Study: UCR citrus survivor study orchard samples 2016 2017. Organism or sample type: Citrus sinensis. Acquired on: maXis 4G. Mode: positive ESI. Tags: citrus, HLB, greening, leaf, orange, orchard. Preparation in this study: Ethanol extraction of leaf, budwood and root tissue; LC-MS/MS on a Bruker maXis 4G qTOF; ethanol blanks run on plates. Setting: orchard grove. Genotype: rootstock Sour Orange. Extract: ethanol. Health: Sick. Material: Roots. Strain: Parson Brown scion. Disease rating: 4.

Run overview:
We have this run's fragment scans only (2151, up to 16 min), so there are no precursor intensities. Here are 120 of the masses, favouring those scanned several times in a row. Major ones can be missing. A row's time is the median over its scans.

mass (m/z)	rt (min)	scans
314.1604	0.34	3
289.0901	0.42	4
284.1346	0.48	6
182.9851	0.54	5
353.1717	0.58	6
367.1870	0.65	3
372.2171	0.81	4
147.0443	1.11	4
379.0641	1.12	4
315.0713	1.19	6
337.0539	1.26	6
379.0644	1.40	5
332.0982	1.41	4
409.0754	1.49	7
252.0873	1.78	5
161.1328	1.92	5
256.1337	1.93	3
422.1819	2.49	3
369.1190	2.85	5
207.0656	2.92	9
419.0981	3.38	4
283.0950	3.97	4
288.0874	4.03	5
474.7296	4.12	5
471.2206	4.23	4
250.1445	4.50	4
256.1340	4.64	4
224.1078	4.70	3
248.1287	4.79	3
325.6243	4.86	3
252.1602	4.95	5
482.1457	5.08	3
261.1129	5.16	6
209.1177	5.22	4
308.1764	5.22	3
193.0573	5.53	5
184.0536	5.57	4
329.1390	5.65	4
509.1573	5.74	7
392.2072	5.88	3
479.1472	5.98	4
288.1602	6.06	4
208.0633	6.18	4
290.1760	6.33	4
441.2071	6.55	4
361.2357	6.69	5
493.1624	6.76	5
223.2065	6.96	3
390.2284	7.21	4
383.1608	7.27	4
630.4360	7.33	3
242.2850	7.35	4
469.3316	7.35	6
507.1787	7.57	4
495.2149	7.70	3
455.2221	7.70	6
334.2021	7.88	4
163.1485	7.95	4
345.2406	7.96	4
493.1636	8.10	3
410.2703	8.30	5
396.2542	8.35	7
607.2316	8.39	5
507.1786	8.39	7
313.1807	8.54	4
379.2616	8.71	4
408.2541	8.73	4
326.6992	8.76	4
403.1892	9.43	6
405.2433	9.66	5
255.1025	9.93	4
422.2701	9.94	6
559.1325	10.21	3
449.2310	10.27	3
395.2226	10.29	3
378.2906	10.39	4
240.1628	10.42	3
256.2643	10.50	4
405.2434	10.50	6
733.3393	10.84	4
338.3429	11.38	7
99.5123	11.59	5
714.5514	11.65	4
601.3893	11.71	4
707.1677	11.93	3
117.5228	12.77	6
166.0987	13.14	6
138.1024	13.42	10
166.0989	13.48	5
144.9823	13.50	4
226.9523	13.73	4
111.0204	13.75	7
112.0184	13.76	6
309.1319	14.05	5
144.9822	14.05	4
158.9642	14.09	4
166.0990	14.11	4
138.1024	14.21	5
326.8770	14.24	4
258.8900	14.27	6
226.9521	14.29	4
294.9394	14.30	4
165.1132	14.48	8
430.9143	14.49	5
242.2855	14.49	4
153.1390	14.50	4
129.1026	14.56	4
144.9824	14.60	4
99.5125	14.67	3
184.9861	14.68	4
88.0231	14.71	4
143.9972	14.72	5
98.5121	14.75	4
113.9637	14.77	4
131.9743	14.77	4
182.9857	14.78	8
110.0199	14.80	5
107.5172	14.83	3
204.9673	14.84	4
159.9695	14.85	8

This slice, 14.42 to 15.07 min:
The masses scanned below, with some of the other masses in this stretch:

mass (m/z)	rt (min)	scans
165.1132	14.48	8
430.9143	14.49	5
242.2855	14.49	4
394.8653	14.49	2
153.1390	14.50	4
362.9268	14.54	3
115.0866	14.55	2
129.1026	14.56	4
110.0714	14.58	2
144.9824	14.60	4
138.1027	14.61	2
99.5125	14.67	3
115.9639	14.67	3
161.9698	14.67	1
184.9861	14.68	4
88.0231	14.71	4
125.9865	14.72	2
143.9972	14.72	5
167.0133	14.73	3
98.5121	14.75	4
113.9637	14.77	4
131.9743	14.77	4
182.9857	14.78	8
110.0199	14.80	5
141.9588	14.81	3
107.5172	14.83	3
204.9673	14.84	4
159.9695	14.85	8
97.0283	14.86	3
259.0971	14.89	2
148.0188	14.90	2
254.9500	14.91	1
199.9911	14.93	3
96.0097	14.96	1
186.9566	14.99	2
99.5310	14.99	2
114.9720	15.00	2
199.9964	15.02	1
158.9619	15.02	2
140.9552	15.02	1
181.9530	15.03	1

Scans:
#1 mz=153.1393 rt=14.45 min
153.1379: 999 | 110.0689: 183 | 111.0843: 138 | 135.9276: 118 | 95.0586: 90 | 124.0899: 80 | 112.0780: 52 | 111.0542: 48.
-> Ion formula probably C9H17N2+. This scan alone may not settle the call.

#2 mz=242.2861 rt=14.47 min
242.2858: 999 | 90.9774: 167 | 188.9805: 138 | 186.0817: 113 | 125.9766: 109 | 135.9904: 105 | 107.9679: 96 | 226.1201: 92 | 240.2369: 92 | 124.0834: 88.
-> Ion formula probably C16H36N+. This scan alone may not settle the call.

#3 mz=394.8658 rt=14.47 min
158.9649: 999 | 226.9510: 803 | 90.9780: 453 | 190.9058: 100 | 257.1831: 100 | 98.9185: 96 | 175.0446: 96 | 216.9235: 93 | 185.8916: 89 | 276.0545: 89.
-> Likely inorganic or metal-containing ion.

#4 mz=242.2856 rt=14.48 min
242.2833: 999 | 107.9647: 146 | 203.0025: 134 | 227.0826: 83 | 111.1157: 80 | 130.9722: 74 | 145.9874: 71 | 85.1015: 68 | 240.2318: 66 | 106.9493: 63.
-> Ion formula probably C16H36N+. This scan alone may not settle the call.

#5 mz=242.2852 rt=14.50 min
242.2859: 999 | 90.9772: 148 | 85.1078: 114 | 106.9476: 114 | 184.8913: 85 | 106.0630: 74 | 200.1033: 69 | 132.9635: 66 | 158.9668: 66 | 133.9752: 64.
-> Ion formula probably C16H36N+. This scan alone may not settle the call.

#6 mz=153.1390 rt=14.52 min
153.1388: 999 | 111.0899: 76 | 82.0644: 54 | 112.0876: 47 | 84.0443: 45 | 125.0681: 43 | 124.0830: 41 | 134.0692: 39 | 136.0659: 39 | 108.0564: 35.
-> The ion is C9H17N2+. This scan alone may not settle the call.

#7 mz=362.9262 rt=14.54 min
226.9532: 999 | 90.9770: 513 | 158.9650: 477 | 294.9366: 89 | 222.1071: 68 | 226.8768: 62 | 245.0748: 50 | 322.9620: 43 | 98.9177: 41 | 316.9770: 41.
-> Likely salt cluster ion.

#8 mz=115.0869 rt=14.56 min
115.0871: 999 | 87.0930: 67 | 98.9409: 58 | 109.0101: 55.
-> Ion formula probably C5H11N2O+.

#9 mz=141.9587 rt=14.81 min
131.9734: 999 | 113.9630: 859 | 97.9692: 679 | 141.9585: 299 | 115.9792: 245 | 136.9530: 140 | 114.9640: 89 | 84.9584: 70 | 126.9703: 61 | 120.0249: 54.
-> Likely inorganic or metal-containing ion.

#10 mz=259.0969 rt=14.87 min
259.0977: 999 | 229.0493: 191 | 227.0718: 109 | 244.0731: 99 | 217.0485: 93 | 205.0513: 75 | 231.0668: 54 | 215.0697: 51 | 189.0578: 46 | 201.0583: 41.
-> C15H15O4+; most likely C15H14O4 as [M+H]+. No structure assigned.
Fragment ions:
259.0977 C15H15O4+ precursor
231.0668 C13H11O4+ (C2H4 lost)
229.0493 C13H9O4+ (C2H6 lost)
227.0718 C14H11O3+ (CH4O lost)
217.0485 C12H9O4+ (C3H6 lost)
215.0697 C13H11O3+ (C2H4O lost)
205.0513 C11H9O4+ (C4H6 lost)
Ranked candidates for C15H14O4 [M+H]+:
Xanthoxyletin, COc1c2c(cc3oc(=O)ccc13)OC(C)(C)C=C2, p=0.24
5-Methoxyseselin, COc1cc2c(c3oc(=O)ccc13)C=CC(C)(C)O2, p=0.07
something else, p=0.69

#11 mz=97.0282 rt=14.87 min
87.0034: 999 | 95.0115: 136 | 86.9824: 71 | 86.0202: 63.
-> Ion formula probably C5H5O2+. This scan alone may not settle the call.

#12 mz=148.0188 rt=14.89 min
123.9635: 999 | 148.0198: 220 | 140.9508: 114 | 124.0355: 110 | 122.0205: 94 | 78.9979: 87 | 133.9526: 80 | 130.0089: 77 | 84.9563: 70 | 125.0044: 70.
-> Likely inorganic or metal-containing ion. This scan alone may not settle the call.

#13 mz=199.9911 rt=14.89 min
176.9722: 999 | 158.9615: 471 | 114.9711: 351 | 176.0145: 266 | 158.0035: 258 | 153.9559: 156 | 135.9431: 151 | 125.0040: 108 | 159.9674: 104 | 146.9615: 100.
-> Likely inorganic or metal-containing ion.

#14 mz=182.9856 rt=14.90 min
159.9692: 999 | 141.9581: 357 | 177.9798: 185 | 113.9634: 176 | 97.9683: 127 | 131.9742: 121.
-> Likely inorganic or metal-containing ion.

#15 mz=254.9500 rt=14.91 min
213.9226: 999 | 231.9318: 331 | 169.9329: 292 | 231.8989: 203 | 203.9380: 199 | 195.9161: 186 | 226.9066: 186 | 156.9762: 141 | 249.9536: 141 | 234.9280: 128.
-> Ion formula probably C7H6Cl3N2O2+. This scan alone may not settle the call.

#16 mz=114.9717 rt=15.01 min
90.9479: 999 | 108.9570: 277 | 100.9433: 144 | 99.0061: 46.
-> Likely inorganic or metal-containing ion.

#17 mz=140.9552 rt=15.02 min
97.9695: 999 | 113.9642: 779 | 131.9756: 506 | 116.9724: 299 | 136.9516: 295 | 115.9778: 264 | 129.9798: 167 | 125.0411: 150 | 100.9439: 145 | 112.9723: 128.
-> Likely inorganic or metal-containing ion.

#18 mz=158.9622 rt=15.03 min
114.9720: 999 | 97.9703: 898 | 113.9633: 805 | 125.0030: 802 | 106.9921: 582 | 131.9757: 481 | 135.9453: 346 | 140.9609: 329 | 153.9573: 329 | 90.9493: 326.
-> Likely salt cluster ion.

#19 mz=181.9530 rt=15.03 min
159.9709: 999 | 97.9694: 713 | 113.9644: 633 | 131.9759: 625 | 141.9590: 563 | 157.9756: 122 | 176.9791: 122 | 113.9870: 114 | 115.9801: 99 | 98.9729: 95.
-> Likely inorganic or metal-containing ion.

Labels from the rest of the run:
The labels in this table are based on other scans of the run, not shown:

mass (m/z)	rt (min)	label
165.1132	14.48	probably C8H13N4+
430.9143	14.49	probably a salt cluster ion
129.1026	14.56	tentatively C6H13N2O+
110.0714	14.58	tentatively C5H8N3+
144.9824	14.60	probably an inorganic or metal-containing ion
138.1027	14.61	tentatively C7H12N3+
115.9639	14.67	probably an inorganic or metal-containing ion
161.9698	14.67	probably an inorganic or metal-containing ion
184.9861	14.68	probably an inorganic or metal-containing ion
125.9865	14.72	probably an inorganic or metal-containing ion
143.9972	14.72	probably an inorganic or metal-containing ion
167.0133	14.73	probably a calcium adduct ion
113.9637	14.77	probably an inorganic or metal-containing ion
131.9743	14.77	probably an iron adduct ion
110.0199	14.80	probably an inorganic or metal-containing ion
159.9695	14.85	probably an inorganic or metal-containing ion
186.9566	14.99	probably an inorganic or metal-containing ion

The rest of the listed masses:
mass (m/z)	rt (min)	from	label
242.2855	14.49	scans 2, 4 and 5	tentatively C16H36N+
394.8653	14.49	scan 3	probably an inorganic or metal-containing ion
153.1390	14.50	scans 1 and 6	tentatively C9H17N2+
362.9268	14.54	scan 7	probably a salt cluster ion
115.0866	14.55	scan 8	tentatively C5H11N2O+
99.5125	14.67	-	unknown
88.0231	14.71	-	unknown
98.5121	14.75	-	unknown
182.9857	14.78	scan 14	probably an inorganic or metal-containing ion
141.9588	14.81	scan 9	probably an inorganic or metal-containing ion
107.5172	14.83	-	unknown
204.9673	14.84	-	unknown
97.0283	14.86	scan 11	tentatively C5H5O2+
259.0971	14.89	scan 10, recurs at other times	probably C15H14O4 [M+H]+ (perhaps background, or a peak's tail)
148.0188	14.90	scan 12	probably an inorganic or metal-containing ion
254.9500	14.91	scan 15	tentatively C7H6Cl3N2O2+
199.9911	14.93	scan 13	probably an inorganic or metal-containing ion
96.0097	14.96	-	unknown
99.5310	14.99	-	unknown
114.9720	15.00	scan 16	probably an inorganic or metal-containing ion
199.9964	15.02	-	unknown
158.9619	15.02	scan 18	probably a salt cluster ion
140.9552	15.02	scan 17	probably an inorganic or metal-containing ion
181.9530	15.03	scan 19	probably an inorganic or metal-containing ion